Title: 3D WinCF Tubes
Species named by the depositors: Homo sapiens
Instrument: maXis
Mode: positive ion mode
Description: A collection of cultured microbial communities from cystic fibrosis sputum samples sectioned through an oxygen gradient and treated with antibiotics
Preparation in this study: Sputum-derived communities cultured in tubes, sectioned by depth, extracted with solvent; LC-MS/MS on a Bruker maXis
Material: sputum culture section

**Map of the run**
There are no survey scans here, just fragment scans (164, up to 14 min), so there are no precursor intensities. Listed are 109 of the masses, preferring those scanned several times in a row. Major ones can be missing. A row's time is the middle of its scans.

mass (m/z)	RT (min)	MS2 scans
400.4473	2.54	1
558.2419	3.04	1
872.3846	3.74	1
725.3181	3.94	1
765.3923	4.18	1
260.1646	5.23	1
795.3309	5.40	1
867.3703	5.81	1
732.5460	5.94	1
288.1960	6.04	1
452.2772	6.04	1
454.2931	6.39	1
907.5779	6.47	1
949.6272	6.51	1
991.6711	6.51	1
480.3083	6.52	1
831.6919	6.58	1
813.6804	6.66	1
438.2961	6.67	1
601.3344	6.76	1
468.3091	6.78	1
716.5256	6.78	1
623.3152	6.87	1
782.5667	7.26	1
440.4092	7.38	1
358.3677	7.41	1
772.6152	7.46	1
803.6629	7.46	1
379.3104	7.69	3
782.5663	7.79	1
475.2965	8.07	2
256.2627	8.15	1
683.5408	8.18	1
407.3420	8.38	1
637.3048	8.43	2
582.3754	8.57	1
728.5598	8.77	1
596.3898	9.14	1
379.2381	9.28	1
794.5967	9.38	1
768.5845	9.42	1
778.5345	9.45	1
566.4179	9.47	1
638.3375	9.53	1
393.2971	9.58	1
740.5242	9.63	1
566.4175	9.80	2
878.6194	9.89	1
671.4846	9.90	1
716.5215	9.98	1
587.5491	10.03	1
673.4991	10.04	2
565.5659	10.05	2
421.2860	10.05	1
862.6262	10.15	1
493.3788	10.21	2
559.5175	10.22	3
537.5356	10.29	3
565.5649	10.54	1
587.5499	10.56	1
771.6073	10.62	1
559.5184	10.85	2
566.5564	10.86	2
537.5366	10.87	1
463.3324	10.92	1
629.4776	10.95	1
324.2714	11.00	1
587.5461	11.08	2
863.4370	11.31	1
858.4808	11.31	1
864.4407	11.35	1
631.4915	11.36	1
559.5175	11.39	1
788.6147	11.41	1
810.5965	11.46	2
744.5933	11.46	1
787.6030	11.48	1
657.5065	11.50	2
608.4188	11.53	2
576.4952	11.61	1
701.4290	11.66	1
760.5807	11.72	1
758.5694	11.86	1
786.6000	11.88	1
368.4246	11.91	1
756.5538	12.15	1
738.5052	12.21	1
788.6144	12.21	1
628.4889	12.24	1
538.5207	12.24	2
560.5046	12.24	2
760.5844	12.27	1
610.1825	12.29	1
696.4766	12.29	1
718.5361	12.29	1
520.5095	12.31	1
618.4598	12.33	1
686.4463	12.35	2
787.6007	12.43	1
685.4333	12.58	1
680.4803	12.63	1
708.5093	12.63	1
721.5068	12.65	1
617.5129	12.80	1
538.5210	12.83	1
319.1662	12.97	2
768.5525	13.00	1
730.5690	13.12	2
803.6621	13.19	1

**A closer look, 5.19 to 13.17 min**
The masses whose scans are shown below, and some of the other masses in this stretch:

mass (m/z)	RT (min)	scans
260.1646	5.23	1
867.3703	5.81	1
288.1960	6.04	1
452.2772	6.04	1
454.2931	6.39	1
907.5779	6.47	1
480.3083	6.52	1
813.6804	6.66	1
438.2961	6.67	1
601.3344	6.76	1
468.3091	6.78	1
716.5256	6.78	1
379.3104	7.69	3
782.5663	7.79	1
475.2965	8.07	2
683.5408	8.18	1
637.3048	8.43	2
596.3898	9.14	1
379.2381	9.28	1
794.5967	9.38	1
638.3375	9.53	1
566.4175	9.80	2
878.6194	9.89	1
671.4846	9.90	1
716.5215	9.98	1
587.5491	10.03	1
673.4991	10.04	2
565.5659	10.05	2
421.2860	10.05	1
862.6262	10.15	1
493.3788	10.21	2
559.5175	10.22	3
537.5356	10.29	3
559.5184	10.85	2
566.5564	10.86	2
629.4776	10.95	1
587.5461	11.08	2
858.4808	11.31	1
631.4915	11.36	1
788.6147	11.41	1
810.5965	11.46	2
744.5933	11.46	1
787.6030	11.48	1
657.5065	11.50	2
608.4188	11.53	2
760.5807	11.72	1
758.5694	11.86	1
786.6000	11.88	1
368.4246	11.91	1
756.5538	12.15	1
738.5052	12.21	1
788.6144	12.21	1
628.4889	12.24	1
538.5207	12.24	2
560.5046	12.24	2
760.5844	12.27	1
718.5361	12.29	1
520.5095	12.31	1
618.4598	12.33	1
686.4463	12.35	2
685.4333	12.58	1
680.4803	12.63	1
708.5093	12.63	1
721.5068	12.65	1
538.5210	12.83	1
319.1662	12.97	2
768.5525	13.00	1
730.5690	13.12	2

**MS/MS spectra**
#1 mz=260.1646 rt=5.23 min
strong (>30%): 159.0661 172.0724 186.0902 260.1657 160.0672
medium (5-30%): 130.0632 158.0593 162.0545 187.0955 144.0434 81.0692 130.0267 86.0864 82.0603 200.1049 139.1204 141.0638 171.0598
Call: C16H22NO2+; most likely C16H21NO2 as [M+H]+. No structure assigned. (p = 0.86). Class: Quinolines and derivatives.
Annotated peaks:
  260.1657 C16H22NO2+ precursor
  200.1049 C13H14NO+ loss of C3H8O
  186.0902 C12H12NO+ loss of C4H10O
  162.0545 C9H8NO2+ loss of C7H14
  158.0593 C10H8NO+
  144.0434 C9H6NO+
  81.0692 C6H9+
Possible structures for C16H21NO2 [M+H]+ (probability):
  2-(7-hydroxyheptyl)-1H-quinolin-4-one, O=c1cc(CCCCCCCO)[nH]c2ccccc12, p=0.37
  none of these, p=0.63

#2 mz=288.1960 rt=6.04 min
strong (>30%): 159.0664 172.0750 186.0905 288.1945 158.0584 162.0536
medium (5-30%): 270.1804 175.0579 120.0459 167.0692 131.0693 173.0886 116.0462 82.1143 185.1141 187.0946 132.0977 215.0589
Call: Composition C18H26NO2+; not identified further. (p = 0.99).
Annotated peaks:
  288.1945 C18H26NO2+ precursor
  186.0905 C12H12NO+
  172.0750 C11H10NO+
  162.0536 C9H8NO2+
  158.0584 C10H8NO+

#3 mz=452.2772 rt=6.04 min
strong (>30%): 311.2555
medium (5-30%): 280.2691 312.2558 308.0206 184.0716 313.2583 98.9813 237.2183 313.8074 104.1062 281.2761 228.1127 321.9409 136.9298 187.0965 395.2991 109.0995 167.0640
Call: Ion formula probably C21H43NO7P+.

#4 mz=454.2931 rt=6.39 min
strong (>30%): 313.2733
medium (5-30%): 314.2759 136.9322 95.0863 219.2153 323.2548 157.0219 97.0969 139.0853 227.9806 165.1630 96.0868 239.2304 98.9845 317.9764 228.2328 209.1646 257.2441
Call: lysophosphatidylethanolamine; LPE 16:0; C21H44NO7P; [M+H]+. Branching and the place of the chain on the backbone are not determined.
Annotated peaks:
  323.2548 C20H35O3+
  313.2733 C19H37O3+
  228.2328 C14H30NO+
  165.1630 C12H21+
  98.9845 H4O4P+
  95.0863 C7H11+

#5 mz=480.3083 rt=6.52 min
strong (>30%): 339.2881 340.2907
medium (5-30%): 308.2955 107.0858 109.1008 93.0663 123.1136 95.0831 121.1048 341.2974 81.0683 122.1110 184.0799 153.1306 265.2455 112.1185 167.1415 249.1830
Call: LPE 18:1, C23H46NO7P, [M+H]+; lysophosphatidylethanolamine by its class-specific fragments.
Annotated peaks:
  339.2881 C21H39O3+
  308.2955 C20H38NO+
  249.1830 C16H25O2+
  167.1415 C11H19O+
  109.1008 C8H13+
  107.0858 C8H11+
  81.0683 C6H9+

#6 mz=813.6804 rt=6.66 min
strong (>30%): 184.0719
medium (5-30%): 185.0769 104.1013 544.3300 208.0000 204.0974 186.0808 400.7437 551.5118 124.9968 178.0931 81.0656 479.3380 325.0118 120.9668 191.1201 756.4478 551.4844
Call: Level 3: SM 42:2;O2 | C47H93N2O6P | [M+H]+. Only the total of carbons and double bonds is known.
Annotated peaks:
  551.5118 C34H67N2O3+
  551.4844 C30H68N2O4P+
  208.0000 C5H7NO6P+
  124.9968 C4HN2O3+
  120.9668 C2H2O4P+

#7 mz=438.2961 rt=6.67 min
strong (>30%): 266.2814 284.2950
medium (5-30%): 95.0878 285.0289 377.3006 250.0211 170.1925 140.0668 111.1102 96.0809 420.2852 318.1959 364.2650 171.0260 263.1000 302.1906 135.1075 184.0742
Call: Tentatively the lipid LPE O-16:1 (C21H44NO6P, [M+H]+).

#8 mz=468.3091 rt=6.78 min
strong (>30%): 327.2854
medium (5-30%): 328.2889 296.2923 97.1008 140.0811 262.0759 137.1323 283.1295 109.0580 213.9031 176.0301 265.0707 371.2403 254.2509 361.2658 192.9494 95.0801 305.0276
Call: Fragments are those of a lysophosphatidylethanolamine. Mass fits LPE 17:0, C22H46NO7P, as [M+H]+. The spectrum gives chain length, not branching or attachment site.
Annotated peaks:
  327.2854 C20H39O3+
  296.2923 C19H38NO+
  283.1295 C11H24O6P+
  176.0301 C2H11NO6P+
  137.1323 C10H17+
  97.1008 C7H13+

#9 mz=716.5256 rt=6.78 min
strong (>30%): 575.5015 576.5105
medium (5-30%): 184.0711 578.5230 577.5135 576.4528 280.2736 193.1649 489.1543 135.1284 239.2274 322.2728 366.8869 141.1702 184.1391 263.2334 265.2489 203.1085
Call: Composition C39H75NO8P+; not identified further. (p = 0.92).
Annotated peaks:
  576.5105 C33H71NO4P+
  575.5015 C37H67O4+
  322.2728 C20H36NO2+

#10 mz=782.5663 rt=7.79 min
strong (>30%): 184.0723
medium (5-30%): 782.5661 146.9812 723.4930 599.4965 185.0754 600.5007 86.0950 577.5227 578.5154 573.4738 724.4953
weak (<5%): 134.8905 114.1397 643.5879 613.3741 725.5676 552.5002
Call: Composition C42H82NNaO8P+; not identified further. (p = 0.97).
Annotated peaks:
  782.5661 C42H82NNaO8P+ precursor
  723.4930 C39H73NaO8P+ loss of C3H9N
  578.5154 C36H68NO4+
  146.9812 C2H5NaO4P+
  86.0950 C5H12N+

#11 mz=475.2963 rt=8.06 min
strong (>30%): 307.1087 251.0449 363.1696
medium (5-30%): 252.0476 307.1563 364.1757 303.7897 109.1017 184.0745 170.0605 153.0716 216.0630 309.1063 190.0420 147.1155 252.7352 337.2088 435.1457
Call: Ion formula probably C28H44O4P+. This scan alone may not settle the call. (p = 0.73).
Annotated peaks:
  363.1696 C20H28O4P+
  307.1087 C16H20O4P+
  251.0449 C12H12O4P+
  147.1155 C11H15+
  109.1017 C8H13+
Possible structures for C28H43O4P [M+H]+ (probability):
  CC(C)(C)CC(C)(C)c1ccc(OP(=O)(O)Oc2ccc(C(C)(C)CC(C)(C)C)cc2)cc1, p=0.13
  bis(4-tert-butylphenyl) 2-ethylhexyl phosphate, CCCCC(CC)COP(=O)(Oc1ccc(C(C)(C)C)cc1)Oc1ccc(C(C)(C)C)cc1, p=0.09
  bis(2,4-ditert-butylphenyl) hydrogen phosphate, CC(C)(C)c1ccc(OP(=O)(O)Oc2ccc(C(C)(C)C)cc2C(C)(C)C)c(C(C)(C)C)c1, p=0.03
  none of these, p=0.75

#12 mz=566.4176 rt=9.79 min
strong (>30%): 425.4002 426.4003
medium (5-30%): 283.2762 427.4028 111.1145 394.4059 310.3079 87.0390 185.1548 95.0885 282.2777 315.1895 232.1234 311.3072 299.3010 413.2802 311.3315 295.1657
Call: LPE 24:0, C29H60NO7P, [M+H]+; lysophosphatidylethanolamine by its class-specific fragments. The spectrum gives chain length, not branching or attachment site.
Annotated peaks:
  425.4002 C27H53O3+
  394.4059 C26H52NO+
  315.1895 C13H32O6P+
  311.3315 C21H43O+
  310.3079 C20H40NO+
  282.2777 C18H36NO+

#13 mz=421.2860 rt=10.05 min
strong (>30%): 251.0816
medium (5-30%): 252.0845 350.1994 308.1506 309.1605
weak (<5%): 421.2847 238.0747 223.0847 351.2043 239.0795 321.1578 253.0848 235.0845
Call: C27H37N2O2+; most likely C27H36N2O2 as [M+H]+. No structure assigned. (p = 0.97).
Annotated peaks:
  421.2847 C27H37N2O2+ precursor
  309.1605 C19H21N2O2+
  251.0816 C15H11N2O2+
Possible structures for C27H36N2O2 [M+H]+ (probability):
  1-(2-ethylhexylamino)-4-(pentylamino)anthracene-9,10-dione, CCCCCNc1ccc(NCC(CC)CCCC)c2c1C(=O)c1ccccc1C2=O, p=0.10
  CCCCCCCCNc1ccc(NCCCCC)c2c1C(=O)c1ccccc1C2=O (in silico), p=0.09
  CCCCC(CC)CNc1ccc(NCCC(C)C)c2c1C(=O)c1ccccc1C2=O, p=0.09
  none of these, p=0.72

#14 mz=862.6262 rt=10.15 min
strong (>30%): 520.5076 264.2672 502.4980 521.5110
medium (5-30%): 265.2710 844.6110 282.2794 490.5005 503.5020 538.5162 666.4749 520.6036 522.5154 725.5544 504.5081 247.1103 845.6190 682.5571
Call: C46H87NO13, [M+H]+: Hex2Cer 18:1;O2/16:0 or an isomer (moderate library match). Double-bond positions are not determined.
Annotated peaks:
  538.5162 C34H68NO3+
  520.5076 C34H66NO2+
  504.5081 C34H66NO+
  502.4980 C34H64NO+
  490.5005 C33H64NO+
  282.2794 C18H36NO+
  264.2672 C18H34N+

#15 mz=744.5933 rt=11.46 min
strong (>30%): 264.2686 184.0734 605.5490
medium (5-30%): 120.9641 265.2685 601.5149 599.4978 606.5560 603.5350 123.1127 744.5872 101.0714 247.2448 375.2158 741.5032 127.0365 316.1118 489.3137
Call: Lipid: PC O-34:2 (C42H82NO7P, [M+H]+). Sum composition; the individual chains are not resolved.
Annotated peaks:
  744.5872 C42H83NO7P+ precursor
  606.5560 C35H77NO4P+
  605.5490 C39H73O4+
  603.5350 C39H71O4+
  601.5149 C39H69O4+
  264.2686 C18H34N+

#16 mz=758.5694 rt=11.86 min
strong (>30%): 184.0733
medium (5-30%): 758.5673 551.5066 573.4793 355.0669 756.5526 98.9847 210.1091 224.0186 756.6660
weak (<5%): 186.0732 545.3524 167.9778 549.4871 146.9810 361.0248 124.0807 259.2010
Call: Lipid PC 34:2 (C42H80NO8P, [M+H]+); chains and positions are not fixed. (p = 0.98).
Annotated peaks:
  758.5673 C42H81NO8P+ precursor
  549.4871 C35H65O4+
  98.9847 H4O4P+

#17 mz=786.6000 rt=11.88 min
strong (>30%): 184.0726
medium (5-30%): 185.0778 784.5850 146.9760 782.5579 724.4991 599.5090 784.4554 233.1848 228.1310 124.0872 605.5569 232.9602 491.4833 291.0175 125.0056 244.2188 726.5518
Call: Composition C44H85NO8P+; not identified further. (p = 1.00). Class: Glycerophospholipids.
Annotated peaks:
  605.5569 C36H78O4P+
  491.4833 C33H63O2+

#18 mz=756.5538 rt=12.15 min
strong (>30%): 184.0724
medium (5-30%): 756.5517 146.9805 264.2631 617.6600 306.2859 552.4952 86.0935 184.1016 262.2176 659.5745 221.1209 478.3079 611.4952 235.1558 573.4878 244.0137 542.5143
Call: Likely the lipid PC 34:3 (C42H78NO8P, [M+H]+). (p = 0.76).
Annotated peaks:
  756.5517 C42H79NO8P+ precursor
  573.4878 C37H65O4+
  552.4952 C34H66NO4+
  542.5143 C33H68NO4+
  262.2176 C17H28NO+
  244.0137 C12H7NO3P+

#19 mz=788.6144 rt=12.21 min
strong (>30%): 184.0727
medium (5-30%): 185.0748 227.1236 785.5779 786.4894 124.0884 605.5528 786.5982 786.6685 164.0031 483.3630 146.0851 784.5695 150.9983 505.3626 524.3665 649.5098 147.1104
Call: Level 3: PC 36:1 | C44H86NO8P | [M+H]+. Sum composition; the individual chains are not resolved.
Annotated peaks:
  649.5098 C36H74O7P+
  605.5528 C39H73O4+
  524.3665 C26H55NO7P+
  505.3626 C27H54O6P+

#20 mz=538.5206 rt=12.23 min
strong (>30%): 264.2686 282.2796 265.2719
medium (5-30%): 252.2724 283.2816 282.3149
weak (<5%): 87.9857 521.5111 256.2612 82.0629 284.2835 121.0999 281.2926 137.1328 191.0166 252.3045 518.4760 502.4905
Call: [M+H]+ of Cer 18:1;O2/16:0, C34H67NO3 (rule-based lipid annotation).
Annotated peaks:
  282.3149 C19H40N+
  282.2796 C18H36NO+
  264.2686 C18H34N+
  256.2612 C16H34NO+
  121.0999 C9H13+

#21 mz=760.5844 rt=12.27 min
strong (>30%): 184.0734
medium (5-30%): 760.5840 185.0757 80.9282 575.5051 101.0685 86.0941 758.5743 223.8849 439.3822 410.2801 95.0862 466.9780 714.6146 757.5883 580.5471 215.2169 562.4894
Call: Fragments are those of a phosphatidylcholine. Mass fits PC 34:1, C42H82NO8P, as [M+H]+.
Annotated peaks:
  760.5840 C42H83NO8P+ precursor
  580.5471 C40H70NO+
  562.4894 C32H69NO4P+
  95.0862 C7H11+

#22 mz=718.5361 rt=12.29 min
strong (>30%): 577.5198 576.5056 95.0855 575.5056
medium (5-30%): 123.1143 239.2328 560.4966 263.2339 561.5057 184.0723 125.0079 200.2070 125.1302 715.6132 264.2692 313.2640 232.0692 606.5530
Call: Composition C39H77NO8P+; not identified further. (p = 0.98). Class: Glycerophospholipids.
Annotated peaks:
  577.5198 C37H69O4+
  576.5056 C33H71NO4P+
  575.5056 C37H67O4+
  264.2692 C18H34N+
  263.2339 C18H31O+
  95.0855 C7H11+

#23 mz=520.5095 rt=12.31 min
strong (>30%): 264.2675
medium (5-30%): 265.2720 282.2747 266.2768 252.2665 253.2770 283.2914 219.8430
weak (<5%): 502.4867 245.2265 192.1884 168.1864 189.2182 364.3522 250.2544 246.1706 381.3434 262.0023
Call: Appears at about the same time as scan 20, and the two masses fit one molecule, C34H67NO3, as [M+H]+ there and [M+H-H2O]+ here. Fragments are those of a ceramide. Mass fits Cer 18:1;O2/16:0, C34H67NO3, as [M+H-H2O]+. Double-bond positions are not determined.
Annotated peaks:
  264.2675 C18H34N+
  252.2665 C17H34N+
  245.2265 C18H29+

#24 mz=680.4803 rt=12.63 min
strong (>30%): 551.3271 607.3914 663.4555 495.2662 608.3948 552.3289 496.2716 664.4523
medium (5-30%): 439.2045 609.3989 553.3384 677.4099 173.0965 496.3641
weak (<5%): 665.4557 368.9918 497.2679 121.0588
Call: Ion formula probably C42H67NO4P+. This scan alone may not settle the call. (p = 0.78).
Annotated peaks:
  664.4523 C41H63NO4P+ loss of CH4
  663.4555 C42H64O4P+ loss of NH3
  607.3914 C38H56O4P+ loss of C4H11N
  553.3384 C34H50O4P+
  551.3271 C34H48O4P+
  495.2662 C30H40O4P+
  439.2045 C26H32O4P+
  173.0965 C12H13O+

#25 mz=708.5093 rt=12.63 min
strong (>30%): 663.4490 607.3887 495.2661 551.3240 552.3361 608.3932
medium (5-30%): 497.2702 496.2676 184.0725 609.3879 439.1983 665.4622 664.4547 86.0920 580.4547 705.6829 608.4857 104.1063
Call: Neutral losses: C2H7N to 663.4490. Fragments with one fitting formula: 104.1063 C5H14NO+. No formula scored well. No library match.

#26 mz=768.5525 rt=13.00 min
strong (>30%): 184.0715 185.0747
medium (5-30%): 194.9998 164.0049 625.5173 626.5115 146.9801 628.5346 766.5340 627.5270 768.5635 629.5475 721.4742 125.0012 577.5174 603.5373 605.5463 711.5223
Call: Ion formula probably C43H79NO8P+. (p = 0.75).
Annotated peaks:
  629.5475 C41H73O4+
  605.5463 C39H73O4+
  603.5373 C39H71O4+
  577.5174 C37H69O4+

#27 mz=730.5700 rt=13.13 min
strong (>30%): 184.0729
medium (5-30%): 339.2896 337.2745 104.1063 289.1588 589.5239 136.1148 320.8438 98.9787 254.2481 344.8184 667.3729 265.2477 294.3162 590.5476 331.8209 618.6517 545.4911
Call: Level 4: C41H81NO7P+.
Annotated peaks:
  590.5476 C38H72NO3+
  545.4911 C36H65O3+
  339.2896 C21H39O3+
  337.2745 C21H37O3+
  294.3162 C20H40N+
  289.1588 C21H21O+
  254.2481 C16H32NO+
  104.1063 C5H14NO+

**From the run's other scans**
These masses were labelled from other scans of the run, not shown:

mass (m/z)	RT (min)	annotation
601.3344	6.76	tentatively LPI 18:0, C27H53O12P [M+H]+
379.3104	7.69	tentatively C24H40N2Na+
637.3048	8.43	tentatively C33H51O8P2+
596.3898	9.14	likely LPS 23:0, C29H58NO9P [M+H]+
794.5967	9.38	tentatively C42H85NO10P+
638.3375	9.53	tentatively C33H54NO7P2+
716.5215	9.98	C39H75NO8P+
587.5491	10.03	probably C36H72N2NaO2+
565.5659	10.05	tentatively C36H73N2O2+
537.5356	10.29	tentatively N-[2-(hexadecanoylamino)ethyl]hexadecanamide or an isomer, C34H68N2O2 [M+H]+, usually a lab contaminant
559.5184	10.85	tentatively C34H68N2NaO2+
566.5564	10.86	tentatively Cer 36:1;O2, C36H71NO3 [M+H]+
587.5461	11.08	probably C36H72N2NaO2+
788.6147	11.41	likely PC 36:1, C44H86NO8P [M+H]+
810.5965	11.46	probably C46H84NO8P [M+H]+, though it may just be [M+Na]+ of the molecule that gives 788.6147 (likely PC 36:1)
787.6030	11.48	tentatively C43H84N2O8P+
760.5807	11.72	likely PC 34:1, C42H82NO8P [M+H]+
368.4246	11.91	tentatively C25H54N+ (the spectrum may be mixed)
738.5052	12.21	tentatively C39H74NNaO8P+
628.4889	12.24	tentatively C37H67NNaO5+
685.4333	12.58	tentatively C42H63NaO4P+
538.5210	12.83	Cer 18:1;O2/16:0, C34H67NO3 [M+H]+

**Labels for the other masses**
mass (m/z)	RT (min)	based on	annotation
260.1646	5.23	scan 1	probably C16H21NO2 [M+H]+
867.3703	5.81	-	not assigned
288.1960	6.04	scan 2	C18H26NO2+
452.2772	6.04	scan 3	tentatively C21H43NO7P+
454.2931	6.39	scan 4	LPE 16:0, C21H44NO7P [M+H]+
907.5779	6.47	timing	probably [2M+H]+ of the molecule that gives 454.2931 (LPE 16:0)
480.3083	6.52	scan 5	LPE 18:1, C23H46NO7P [M+H]+
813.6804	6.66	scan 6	SM 42:2;O2, C47H93N2O6P [M+H]+
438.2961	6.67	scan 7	tentatively LPE O-16:1, C21H44NO6P [M+H]+
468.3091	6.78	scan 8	LPE 17:0, C22H46NO7P [M+H]+
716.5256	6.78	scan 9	C39H75NO8P+
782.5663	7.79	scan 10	C42H82NNaO8P+
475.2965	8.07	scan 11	tentatively C28H44O4P+
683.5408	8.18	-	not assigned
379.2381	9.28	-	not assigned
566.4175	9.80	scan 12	LPE 24:0, C29H60NO7P [M+H]+
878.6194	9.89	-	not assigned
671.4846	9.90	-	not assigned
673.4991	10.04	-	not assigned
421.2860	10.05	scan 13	probably C27H36N2O2 [M+H]+
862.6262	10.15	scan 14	tentatively Hex2Cer 18:1;O2/16:0 or an isomer, C46H87NO13 [M+H]+
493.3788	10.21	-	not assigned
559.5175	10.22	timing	probably [M+Na]+ of the molecule that gives 537.5356 (tentatively N-[2-(hexadecanoylamino)ethyl]hexadecanamide or an isomer), usually a lab contaminant
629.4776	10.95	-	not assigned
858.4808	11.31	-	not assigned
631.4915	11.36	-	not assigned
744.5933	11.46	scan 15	PC O-34:2, C42H82NO7P [M+H]+
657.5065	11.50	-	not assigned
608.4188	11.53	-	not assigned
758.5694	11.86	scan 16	PC 34:2, C42H80NO8P [M+H]+
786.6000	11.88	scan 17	C44H85NO8P+
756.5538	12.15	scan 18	likely PC 34:3, C42H78NO8P [M+H]+
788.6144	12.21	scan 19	PC 36:1, C44H86NO8P [M+H]+
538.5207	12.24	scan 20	Cer 18:1;O2/16:0, C34H67NO3 [M+H]+
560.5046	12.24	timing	probably [M+Na]+ of the molecule that gives 538.5207 (Cer 18:1;O2/16:0)
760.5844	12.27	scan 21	PC 34:1, C42H82NO8P [M+H]+
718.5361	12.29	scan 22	C39H77NO8P+
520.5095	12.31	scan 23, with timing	probably [M+H-H2O]+ of the molecule that gives 538.5207 (Cer 18:1;O2/16:0)
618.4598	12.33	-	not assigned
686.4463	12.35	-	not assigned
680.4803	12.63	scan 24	tentatively C42H67NO4P+
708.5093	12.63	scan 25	not assigned
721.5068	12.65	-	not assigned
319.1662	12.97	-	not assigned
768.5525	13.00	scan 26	tentatively C43H79NO8P+
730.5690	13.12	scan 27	C41H81NO7P+

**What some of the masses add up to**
- At 6.39 min, 2 masses probably come from one molecule, LPE 16:0 (C21H44NO7P): 454.2931 [M+H]+ and 907.5779 [2M+H]+.
- At 10.29 min, 2 masses probably come from one molecule, tentatively N-[2-(hexadecanoylamino)ethyl]hexadecanamide or an isomer (C34H68N2O2), usually a lab contaminant: 537.5356 [M+H]+ and 559.5175 [M+Na]+.
- At 12.24 min, 3 masses probably come from one molecule, Cer 18:1;O2/16:0 (C34H67NO3): 538.5207 [M+H]+, 560.5046 [M+Na]+ and 520.5095 [M+H-H2O]+.